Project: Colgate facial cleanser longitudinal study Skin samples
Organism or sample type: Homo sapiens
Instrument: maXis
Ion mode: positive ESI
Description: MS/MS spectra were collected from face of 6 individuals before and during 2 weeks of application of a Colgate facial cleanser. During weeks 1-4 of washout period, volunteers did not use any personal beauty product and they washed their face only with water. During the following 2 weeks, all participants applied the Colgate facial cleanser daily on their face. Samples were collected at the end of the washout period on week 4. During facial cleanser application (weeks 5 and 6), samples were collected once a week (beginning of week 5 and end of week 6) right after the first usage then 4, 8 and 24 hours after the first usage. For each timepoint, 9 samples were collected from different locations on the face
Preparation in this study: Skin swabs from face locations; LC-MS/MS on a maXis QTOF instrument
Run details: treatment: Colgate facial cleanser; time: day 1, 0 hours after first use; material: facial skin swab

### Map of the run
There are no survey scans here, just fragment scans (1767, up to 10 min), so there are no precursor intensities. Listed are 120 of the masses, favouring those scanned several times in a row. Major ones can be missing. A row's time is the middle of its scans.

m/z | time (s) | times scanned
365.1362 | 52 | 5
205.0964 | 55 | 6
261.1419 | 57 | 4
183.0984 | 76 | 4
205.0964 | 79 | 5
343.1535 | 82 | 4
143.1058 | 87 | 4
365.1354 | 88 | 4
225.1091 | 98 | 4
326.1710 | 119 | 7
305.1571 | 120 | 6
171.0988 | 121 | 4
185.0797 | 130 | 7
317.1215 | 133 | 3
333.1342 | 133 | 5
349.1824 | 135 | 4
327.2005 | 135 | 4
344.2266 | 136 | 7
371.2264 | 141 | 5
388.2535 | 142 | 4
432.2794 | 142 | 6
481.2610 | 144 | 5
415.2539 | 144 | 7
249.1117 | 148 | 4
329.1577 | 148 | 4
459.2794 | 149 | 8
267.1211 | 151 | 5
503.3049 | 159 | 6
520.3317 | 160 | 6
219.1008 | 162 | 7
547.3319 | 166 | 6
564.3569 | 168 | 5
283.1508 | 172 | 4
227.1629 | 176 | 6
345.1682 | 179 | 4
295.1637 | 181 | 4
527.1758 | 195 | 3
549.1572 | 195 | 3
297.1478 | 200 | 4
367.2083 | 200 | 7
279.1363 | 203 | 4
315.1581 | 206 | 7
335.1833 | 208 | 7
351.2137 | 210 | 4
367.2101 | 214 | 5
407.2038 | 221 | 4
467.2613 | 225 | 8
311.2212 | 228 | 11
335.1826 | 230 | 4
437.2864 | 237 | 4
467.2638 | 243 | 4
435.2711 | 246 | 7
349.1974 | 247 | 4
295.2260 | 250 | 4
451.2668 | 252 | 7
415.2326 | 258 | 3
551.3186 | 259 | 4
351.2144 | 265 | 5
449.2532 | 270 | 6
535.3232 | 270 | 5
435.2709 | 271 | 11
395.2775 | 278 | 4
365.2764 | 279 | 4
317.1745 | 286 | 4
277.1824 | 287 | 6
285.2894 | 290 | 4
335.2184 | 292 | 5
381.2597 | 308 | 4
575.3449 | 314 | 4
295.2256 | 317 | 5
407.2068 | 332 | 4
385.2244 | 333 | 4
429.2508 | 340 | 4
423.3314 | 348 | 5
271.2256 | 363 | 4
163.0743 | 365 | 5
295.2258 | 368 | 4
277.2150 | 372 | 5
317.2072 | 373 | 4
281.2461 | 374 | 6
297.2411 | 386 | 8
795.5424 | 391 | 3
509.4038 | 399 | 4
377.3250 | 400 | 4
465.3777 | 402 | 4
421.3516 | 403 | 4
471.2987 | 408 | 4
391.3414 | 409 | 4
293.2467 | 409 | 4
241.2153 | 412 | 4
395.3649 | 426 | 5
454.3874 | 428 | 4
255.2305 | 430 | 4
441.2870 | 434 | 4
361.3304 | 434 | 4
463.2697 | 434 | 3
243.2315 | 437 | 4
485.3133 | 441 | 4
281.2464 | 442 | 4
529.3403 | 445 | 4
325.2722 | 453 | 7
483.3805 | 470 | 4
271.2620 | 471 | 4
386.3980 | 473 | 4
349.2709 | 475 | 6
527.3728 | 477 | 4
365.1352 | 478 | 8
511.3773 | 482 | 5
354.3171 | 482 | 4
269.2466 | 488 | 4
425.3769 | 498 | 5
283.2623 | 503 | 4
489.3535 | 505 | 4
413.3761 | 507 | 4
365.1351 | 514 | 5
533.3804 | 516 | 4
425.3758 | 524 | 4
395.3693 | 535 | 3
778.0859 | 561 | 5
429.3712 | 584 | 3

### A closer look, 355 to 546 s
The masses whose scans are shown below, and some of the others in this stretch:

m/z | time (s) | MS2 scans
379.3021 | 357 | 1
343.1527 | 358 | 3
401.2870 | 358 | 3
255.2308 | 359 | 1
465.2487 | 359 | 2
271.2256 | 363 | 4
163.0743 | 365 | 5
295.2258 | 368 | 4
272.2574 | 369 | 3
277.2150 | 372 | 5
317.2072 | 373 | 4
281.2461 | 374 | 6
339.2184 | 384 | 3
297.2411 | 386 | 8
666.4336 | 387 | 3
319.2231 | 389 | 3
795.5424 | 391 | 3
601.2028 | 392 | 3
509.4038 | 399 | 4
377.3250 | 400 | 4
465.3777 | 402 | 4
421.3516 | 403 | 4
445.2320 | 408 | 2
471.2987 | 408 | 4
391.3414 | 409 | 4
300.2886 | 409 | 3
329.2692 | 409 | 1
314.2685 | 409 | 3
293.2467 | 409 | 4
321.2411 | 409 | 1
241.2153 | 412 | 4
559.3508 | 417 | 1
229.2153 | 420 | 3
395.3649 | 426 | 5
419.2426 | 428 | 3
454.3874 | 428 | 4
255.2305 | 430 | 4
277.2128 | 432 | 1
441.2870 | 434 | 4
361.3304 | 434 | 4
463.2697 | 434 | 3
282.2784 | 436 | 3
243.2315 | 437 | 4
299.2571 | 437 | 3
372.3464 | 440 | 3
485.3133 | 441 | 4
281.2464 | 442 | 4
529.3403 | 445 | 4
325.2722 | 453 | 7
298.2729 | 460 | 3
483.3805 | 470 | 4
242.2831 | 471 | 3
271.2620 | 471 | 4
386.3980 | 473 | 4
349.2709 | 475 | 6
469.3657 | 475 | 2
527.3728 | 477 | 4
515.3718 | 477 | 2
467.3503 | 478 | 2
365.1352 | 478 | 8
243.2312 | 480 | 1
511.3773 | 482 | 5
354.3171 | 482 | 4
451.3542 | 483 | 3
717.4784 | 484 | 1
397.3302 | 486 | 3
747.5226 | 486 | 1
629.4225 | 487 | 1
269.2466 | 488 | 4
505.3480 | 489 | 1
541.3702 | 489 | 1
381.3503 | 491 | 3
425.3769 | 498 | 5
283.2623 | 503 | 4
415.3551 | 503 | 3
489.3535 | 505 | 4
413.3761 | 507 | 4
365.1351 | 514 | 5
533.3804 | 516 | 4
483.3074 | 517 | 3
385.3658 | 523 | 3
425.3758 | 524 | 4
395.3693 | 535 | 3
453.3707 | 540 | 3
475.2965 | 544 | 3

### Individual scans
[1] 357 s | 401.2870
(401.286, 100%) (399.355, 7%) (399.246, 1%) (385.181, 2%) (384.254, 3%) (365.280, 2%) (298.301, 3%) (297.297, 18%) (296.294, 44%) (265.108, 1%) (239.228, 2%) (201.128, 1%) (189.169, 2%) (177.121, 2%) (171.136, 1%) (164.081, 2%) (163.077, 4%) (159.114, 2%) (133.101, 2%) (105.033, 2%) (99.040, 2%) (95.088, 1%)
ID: Composition C20H42NaO6+; not identified further. This ion alone may not settle the call.

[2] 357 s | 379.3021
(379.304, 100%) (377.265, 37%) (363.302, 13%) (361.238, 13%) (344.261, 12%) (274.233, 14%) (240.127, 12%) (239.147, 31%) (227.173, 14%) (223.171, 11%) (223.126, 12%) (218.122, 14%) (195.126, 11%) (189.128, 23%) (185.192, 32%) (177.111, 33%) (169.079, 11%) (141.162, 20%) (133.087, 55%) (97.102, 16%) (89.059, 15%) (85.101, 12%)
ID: Composition C20H43O6+; not identified further. A better scan would help confirm this.

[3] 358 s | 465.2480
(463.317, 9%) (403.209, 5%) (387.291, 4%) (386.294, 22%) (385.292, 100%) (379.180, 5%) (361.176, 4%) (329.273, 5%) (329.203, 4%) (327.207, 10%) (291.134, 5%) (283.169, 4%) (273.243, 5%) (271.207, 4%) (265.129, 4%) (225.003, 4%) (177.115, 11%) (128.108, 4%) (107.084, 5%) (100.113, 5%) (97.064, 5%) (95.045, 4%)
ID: [M+Na]+ of C20H42O8S; a weak lead is CCCCCCCCCCCCOCCOCCOCCOCCOS(=O)(=O)O or something close to it. A better scan would help confirm this.
Assigned peaks: 403.209: C18H36NaO6S+; 385.292: C20H42NaO5+; 273.243: C16H33O3+; 97.064: C6H9O+

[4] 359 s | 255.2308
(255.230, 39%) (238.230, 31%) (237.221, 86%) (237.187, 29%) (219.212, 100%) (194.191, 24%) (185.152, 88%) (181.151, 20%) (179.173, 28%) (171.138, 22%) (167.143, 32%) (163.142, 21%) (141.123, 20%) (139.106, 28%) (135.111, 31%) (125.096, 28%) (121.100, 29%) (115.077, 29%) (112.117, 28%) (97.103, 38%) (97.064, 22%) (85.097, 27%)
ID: Likely formula C16H30O2 ([M+H]+, ion C16H31O2+).
Assigned peaks: 255.230: precursor; 237.221: C16H29O+; 219.212: C16H27+; 185.152: C11H21O2+; 171.138: C10H19O2+; 167.143: C11H19O+; 125.096: C8H13O+; 121.100: C9H13+; 97.064: C6H9O+

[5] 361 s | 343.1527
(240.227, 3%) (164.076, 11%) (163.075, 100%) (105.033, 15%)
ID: Tentatively Di(propylene glycol) dibenzoate, CC(COCC(C)OC(=O)c1ccccc1)OC(=O)c1ccccc1 (C20H22O5, [M+H]+). Class: Benzene and substituted derivatives.
Possible structures for C20H22O5 [M+H]+ (probability): Di(propylene glycol) dibenzoate, CC(COCC(C)OC(=O)c1ccccc1)OC(=O)c1ccccc1 (0.61); 2-(2-benzoyloxypropoxy)propyl benzoate, CC(COC(=O)c1ccccc1)OCC(C)OC(=O)c1ccccc1 (0.11); 3-(3-benzoyloxypropoxy)propyl benzoate, O=C(OCCCOCCCOC(=O)c1ccccc1)c1ccccc1 (0.10); 2-(1-benzoyloxypropan-2-yloxy)propyl benzoate, CC(COC(=O)c1ccccc1)OC(C)COC(=O)c1ccccc1 (0.09); something else (0.09)
Assigned peaks: 163.075: C10H11O2+; 105.033: C7H5O+

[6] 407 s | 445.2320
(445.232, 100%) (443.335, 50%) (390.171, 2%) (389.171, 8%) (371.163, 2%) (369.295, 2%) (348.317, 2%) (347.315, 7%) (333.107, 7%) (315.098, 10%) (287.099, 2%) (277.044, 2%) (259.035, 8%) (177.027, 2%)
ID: Best ion formula, uncertain: C20H39NaO7P+.

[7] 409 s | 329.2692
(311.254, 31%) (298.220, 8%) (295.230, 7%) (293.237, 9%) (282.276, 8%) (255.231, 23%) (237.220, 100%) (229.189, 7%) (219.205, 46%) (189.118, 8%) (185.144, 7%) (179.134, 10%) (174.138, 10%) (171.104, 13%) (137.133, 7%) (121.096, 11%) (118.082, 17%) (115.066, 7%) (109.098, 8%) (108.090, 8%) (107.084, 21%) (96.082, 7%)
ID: Probably MG 16:1, C19H36O4, as [M+H]+.
Assigned peaks: 255.231: C16H31O2+; 237.220: C16H29O+; 137.133: C10H17+; 107.084: C8H11+

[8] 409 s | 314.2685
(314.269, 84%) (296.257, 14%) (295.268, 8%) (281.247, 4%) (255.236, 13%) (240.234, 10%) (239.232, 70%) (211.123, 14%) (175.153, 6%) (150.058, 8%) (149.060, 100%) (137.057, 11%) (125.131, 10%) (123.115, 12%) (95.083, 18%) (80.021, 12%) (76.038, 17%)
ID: Composition C18H36NO3+; not identified further.

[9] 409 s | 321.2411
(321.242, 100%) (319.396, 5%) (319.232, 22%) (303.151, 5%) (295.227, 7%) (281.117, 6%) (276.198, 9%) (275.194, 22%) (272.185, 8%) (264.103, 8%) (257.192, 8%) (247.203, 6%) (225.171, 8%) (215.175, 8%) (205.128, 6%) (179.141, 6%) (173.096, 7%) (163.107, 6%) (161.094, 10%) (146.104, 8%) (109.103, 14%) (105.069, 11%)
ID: Best ion formula, uncertain: C20H33O3+.

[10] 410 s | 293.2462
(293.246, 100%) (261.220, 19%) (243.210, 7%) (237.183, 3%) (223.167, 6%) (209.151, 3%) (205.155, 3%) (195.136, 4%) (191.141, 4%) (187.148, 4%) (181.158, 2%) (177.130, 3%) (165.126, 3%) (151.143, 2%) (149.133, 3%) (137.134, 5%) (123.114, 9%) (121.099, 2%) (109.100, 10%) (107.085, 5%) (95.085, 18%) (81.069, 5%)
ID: Likely formula C19H32O2 ([M+H]+, ion C19H33O2+). Class: Fatty Acyls.
Assigned peaks: 293.246: precursor; 261.220: C18H29O+; 243.210: C18H27+; 237.183: C15H25O2+; 223.167: C14H23O2+; 191.141: C13H19O+; 181.158: C12H21O+; 149.133: C11H17+; 107.085: C8H11+; 95.085: C7H11+; 81.069: C6H9+

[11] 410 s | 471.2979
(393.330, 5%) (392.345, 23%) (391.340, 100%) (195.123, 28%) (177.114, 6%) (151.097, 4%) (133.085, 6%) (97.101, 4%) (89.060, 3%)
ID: [M+H]+ of C22H46O8S; a weak lead is CCCCCCCCCCCCCCOCCOCCOCCOCCOS(=O)(=O)O or something close to it. Class: Organic sulfuric acids and derivatives.
Assigned peaks: 391.340: C22H47O5+; 195.123: C8H19O5+; 151.097: C6H15O4+; 133.085: C6H13O3+

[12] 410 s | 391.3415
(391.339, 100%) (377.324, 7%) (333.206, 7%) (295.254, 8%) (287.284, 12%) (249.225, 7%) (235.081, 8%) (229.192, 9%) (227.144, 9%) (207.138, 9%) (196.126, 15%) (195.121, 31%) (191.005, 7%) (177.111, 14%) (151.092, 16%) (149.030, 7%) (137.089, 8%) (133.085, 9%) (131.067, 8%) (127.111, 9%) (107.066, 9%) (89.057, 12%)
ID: Best ion formula, uncertain: C22H47O5+. A better scan would help confirm this.

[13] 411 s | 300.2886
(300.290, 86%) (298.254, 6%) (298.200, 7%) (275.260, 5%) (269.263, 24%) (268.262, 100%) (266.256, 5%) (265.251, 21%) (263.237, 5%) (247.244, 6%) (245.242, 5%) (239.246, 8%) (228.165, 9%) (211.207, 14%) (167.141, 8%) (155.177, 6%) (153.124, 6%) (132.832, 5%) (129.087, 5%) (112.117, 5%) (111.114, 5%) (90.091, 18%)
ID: Likely formula C18H37NO2 ([M+H]+, ion C18H38NO2+).
Possible structures for C18H37NO2 [M+H]+ (probability): methyl 11-(hexylamino)undecanoate, CCCCCCNCCCCCCCCCCC(=O)OC (0.09); methyl 17-aminoheptadecanoate, COC(=O)CCCCCCCCCCCCCCCCN (0.04); N-(3-methoxypropyl)tetradecanamide, CCCCCCCCCCCCCC(=O)NCCCOC (0.04); something else (0.83)
Assigned peaks: 300.290: precursor; 268.262: C17H34NO+; 265.251: C18H33O+; 247.244: C18H31+; 90.091: C4H12NO+

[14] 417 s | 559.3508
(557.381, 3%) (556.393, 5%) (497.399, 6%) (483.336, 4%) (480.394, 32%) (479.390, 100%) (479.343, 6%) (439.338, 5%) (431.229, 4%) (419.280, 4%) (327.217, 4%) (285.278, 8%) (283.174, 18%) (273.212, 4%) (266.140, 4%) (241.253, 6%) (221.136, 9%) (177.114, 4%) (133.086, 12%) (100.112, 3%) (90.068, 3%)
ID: Likely formula C26H54O10S ([M+H]+, ion C26H55O10S+). Class: Organic sulfuric acids and derivatives.
Possible structures for C26H54O10S [M+H]+ (probability): CCCCCCCCCCCCCCOCCOCCOCCOCCOCCOCCOS(=O)(=O)O (0.52); something else (0.48)
Assigned peaks: 483.336: C24H51O7S+; 479.390: C26H55O7+; 431.229: C18H39O9S+; 285.278: C18H37O2+; 241.253: C16H33O+; 133.086: C6H13O3+

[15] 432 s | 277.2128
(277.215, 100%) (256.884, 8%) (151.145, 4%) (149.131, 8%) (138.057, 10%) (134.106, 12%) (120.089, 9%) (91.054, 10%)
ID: Composition C16H30NaO2+; not identified further. This ion alone may not settle the call.
Assigned peaks: 277.215: precursor; 149.131: C11H17+; 91.054: C7H7+

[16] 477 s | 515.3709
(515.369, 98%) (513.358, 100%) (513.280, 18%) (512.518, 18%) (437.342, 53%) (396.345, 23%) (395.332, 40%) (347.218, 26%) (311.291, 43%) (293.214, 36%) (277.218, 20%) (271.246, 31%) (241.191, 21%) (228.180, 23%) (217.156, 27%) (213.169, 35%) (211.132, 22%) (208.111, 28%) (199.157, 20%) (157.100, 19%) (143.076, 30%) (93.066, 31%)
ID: Best ion formula, uncertain: C32H51O5+. A better scan would help confirm this.

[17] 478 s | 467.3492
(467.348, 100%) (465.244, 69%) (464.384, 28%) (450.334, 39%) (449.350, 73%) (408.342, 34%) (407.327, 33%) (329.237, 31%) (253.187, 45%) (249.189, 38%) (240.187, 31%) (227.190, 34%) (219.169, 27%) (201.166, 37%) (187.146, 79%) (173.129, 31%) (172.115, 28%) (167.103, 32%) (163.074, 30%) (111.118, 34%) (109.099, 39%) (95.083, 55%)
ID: Composition C31H47O3+; not identified further. A better scan would help confirm this. Some main peaks are unassigned, so the spectrum may be mixed.

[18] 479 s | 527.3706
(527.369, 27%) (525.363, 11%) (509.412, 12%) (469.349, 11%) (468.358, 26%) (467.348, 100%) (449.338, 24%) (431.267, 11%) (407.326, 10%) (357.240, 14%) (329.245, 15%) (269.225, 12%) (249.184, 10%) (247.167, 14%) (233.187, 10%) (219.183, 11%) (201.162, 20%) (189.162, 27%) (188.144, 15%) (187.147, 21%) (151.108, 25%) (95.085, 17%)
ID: Best ion formula, uncertain: C33H51O5+.
Assigned peaks: 467.348: C31H47O3+; 449.338: C31H45O2+; 357.240: C23H33O3+; 329.245: C22H33O2+; 269.225: C20H29+; 249.184: C16H25O2+; 201.162: C15H21+; 187.147: C14H19+; 95.085: C7H11+

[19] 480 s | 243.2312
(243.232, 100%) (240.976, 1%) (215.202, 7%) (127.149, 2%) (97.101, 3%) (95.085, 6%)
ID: Likely formula C15H30O2 ([M+H]+, ion C15H31O2+).
Possible structures for C15H30O2 [M+H]+ (probability): Ethyl tridecanoate, CCCCCCCCCCCCC(=O)OCC (0.44); ethyl 3,5,7-trimethyldecanoate, CCCC(C)CC(C)CC(C)CC(=O)OCC (0.04); something else (0.52)
Assigned peaks: 243.232: precursor; 127.149: C9H19+; 97.101: C7H13+; 95.085: C7H11+

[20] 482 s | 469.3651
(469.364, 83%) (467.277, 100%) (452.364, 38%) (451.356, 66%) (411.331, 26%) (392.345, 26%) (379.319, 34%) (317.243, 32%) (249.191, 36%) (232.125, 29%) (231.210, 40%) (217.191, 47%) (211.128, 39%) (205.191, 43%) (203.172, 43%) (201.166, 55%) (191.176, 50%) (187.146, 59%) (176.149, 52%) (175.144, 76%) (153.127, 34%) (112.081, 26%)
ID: Composition C31H49O3+; not identified further. A better scan would help confirm this. Some main peaks are unassigned, so the spectrum may be mixed.

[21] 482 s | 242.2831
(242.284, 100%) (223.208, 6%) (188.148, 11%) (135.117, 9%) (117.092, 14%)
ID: Best ion formula, uncertain: C16H36N+.

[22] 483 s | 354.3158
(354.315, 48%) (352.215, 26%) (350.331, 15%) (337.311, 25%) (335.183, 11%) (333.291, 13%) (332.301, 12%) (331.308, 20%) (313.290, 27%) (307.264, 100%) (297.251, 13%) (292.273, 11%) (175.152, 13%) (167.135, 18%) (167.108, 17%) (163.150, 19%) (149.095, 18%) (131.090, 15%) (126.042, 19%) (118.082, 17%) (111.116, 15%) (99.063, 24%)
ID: Low-mass fragments fit 111.116 C8H15+. Formula: undetermined. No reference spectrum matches.

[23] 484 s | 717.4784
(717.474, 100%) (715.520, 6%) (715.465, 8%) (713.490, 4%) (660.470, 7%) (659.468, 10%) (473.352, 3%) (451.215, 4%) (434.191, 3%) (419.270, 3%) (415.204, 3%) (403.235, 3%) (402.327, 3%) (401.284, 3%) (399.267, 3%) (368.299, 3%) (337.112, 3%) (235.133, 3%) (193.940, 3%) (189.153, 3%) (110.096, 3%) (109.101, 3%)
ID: Low-mass fragments fit 110.096 C7H12N+, 109.101 C8H13+. Formula: undetermined. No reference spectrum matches.

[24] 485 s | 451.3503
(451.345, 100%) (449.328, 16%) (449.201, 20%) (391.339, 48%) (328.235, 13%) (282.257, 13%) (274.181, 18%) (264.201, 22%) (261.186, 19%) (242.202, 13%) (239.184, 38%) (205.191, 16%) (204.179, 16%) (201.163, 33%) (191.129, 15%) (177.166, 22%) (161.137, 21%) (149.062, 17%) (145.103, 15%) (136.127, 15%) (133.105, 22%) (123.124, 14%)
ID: Formula: undetermined. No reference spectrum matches.

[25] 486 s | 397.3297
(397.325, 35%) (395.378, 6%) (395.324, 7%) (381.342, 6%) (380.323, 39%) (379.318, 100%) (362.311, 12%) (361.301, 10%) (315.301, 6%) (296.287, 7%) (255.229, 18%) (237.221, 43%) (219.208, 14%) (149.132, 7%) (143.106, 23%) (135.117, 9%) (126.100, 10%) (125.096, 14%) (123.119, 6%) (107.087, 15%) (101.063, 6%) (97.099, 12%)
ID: Best ion formula, uncertain: C24H45O4+. A better scan would help confirm this.
Assigned peaks: 379.318: C24H43O3+; 255.229: C16H31O2+; 237.221: C16H29O+; 149.132: C11H17+; 143.106: C8H15O2+; 135.117: C10H15+; 125.096: C8H13O+

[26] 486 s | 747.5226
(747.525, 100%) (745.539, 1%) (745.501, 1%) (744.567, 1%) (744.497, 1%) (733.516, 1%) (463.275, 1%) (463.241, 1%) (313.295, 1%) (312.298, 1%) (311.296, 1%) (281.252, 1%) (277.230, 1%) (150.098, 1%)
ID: Best ion formula, uncertain: C38H76NaO12+. A better scan would help confirm this.

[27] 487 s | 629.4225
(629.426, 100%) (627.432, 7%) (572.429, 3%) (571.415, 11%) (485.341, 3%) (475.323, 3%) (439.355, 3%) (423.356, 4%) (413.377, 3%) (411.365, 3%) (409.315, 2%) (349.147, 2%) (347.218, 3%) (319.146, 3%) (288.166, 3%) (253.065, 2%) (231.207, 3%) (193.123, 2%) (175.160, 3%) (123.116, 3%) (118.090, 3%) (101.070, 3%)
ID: Best ion formula, uncertain: C32H62NaO10+. This spectrum alone may not be enough to confirm it.

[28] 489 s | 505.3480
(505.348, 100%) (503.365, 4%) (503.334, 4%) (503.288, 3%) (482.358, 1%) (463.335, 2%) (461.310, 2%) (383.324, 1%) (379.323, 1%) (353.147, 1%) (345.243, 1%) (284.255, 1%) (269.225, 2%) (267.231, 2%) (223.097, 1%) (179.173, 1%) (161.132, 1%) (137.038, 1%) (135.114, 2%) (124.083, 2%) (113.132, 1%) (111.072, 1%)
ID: Best ion formula, uncertain: C30H49O6+. A better scan would help confirm this.

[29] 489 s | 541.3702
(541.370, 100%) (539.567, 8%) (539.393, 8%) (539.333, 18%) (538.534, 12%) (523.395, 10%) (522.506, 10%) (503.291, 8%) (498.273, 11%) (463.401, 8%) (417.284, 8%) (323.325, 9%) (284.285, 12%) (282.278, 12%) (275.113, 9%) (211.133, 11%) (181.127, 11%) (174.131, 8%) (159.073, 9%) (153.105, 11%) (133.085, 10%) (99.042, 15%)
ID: Best ion formula, uncertain: C28H54NaO8+. A better scan would help confirm this.

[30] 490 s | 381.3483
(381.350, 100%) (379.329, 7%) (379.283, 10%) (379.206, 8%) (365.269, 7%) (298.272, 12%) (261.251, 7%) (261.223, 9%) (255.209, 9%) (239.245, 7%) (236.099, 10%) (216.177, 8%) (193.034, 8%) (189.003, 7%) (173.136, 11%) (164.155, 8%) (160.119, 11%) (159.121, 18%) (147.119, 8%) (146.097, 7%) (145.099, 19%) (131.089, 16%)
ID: Best ion formula, uncertain: C28H45+. A better scan would help confirm this.

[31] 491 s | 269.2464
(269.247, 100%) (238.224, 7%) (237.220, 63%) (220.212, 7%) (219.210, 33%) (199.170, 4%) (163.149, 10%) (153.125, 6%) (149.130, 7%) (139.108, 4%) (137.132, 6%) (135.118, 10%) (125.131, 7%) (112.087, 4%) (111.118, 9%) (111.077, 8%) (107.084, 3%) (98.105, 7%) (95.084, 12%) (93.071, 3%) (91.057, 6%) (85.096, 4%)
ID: Composition C17H33O2+; not identified further. Class: Fatty Acyls.
Assigned peaks: 269.247: precursor; 237.220: C16H29O+; 219.210: C16H27+; 199.170: C12H23O2+; 137.132: C10H17+; 125.131: C9H17+; 111.118: C8H15+; 107.084: C8H11+; 95.084: C7H11+

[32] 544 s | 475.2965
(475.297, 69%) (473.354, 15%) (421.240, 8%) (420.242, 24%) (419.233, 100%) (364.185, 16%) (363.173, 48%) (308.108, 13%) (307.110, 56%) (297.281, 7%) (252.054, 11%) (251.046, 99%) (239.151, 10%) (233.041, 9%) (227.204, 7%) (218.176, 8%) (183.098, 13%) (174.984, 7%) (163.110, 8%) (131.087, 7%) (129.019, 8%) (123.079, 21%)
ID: Composition C28H44O4P+; not identified further. Class: Organic phosphoric acids and derivatives.
Possible structures for C28H43O4P [M+H]+ (probability): CC(C)(C)CC(C)(C)c1ccc(OP(=O)(O)Oc2ccc(C(C)(C)CC(C)(C)C)cc2)cc1 (0.09); bis(2,4-ditert-butylphenyl) hydrogen phosphate, CC(C)(C)c1ccc(OP(=O)(O)Oc2ccc(C(C)(C)C)cc2C(C)(C)C)c(C(C)(C)C)c1 (0.07); something else (0.84)
Assigned peaks: 475.297: precursor; 419.233: C24H36O4P+; 363.173: C20H28O4P+; 307.110: C16H20O4P+; 251.046: C12H12O4P+

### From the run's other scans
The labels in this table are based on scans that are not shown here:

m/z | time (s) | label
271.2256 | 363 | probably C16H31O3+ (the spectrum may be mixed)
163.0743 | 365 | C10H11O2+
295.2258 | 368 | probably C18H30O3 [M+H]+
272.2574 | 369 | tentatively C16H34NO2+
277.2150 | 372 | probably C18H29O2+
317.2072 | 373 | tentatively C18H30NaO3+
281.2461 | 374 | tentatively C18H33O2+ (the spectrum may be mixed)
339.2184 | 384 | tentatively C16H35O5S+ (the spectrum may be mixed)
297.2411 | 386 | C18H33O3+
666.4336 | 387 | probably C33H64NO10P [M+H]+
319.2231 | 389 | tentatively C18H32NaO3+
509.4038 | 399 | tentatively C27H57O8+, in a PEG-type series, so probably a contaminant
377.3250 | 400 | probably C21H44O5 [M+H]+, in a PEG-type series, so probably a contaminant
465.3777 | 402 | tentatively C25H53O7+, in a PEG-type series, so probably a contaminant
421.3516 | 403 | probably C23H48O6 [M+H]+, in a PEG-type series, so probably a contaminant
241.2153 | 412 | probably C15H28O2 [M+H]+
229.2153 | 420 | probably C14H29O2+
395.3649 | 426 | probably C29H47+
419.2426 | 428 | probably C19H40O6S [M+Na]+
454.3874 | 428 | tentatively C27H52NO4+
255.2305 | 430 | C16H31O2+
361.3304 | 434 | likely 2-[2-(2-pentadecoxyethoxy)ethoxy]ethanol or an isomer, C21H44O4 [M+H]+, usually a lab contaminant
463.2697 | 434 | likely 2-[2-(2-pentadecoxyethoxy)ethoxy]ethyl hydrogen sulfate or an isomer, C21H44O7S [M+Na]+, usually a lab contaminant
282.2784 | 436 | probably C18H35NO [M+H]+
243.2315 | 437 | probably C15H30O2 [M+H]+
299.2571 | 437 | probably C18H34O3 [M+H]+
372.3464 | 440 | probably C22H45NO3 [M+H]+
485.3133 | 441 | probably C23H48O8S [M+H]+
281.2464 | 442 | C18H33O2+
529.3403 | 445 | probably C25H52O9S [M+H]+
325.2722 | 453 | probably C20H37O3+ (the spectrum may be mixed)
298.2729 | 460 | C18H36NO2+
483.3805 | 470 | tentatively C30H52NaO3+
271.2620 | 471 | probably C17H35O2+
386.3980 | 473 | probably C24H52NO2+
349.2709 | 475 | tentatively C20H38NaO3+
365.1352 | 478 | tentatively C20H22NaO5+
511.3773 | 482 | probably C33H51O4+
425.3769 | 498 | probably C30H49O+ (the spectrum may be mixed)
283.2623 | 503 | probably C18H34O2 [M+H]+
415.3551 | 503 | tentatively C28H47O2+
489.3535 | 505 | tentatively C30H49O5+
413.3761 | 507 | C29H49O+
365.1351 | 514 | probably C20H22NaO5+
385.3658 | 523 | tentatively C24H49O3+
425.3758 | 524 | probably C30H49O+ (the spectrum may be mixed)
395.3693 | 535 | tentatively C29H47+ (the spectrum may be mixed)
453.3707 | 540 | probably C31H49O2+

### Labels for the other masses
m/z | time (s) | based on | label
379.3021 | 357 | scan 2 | probably C20H43O6+
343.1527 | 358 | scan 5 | tentatively Di(propylene glycol) dibenzoate, C20H22O5 [M+H]+, usually a lab contaminant
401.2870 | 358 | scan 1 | probably C20H42NaO6+
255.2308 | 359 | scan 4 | probably C16H30O2 [M+H]+
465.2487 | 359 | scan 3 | tentatively CCCCCCCCCCCCOCCOCCOCCOCCOS(=O)(=O)O or an isomer, C20H42O8S [M+Na]+, usually a lab contaminant
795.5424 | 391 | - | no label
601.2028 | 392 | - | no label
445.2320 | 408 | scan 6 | tentatively C20H39NaO7P+
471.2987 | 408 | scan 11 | tentatively CCCCCCCCCCCCCCOCCOCCOCCOCCOS(=O)(=O)O or an isomer, C22H46O8S [M+H]+, usually a lab contaminant
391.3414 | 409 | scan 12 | tentatively C22H47O5+
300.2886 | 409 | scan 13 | probably C18H37NO2 [M+H]+
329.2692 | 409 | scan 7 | likely MG 16:1, C19H36O4 [M+H]+
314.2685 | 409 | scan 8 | probably C18H36NO3+
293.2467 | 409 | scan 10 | probably C19H32O2 [M+H]+
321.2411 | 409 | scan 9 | tentatively C20H33O3+
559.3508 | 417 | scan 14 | probably C26H54O10S [M+H]+
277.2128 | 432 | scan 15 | probably C16H30NaO2+
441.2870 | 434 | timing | probably [M+H]+ of the molecule that gives 463.2697 (C21H44O7S), usually a lab contaminant
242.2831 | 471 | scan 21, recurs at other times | tentatively C16H36N+ (perhaps background, or a peak's tail)
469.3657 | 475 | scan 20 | probably C31H49O3+ (the spectrum may be mixed)
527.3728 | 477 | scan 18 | tentatively C33H51O5+
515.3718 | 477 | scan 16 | tentatively C32H51O5+
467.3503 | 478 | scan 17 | probably C31H47O3+ (the spectrum may be mixed)
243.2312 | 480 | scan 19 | probably C15H30O2 [M+H]+
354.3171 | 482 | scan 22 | no label
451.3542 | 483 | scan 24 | no label
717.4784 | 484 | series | likely a PEG-type polymer or detergent, one of a series with steps of C2H4O
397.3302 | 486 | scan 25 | tentatively C24H45O4+
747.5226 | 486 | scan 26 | tentatively C38H76NaO12+
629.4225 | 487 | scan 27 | tentatively C32H62NaO10+, in a PEG-type series, so probably a contaminant
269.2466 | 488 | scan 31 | C17H33O2+
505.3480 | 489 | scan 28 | tentatively C30H49O6+
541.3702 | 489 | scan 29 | tentatively C28H54NaO8+, in a PEG-type series, so probably a contaminant
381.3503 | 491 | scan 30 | tentatively C28H45+
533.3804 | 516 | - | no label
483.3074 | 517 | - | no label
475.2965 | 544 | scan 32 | C28H44O4P+

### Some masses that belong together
- At 434 s, 2 masses probably come from one molecule, likely 2-[2-(2-pentadecoxyethoxy)ethoxy]ethyl hydrogen sulfate or an isomer (C21H44O7S), usually a lab contaminant: 463.2697 [M+Na]+ and 441.2870 [M+H]+.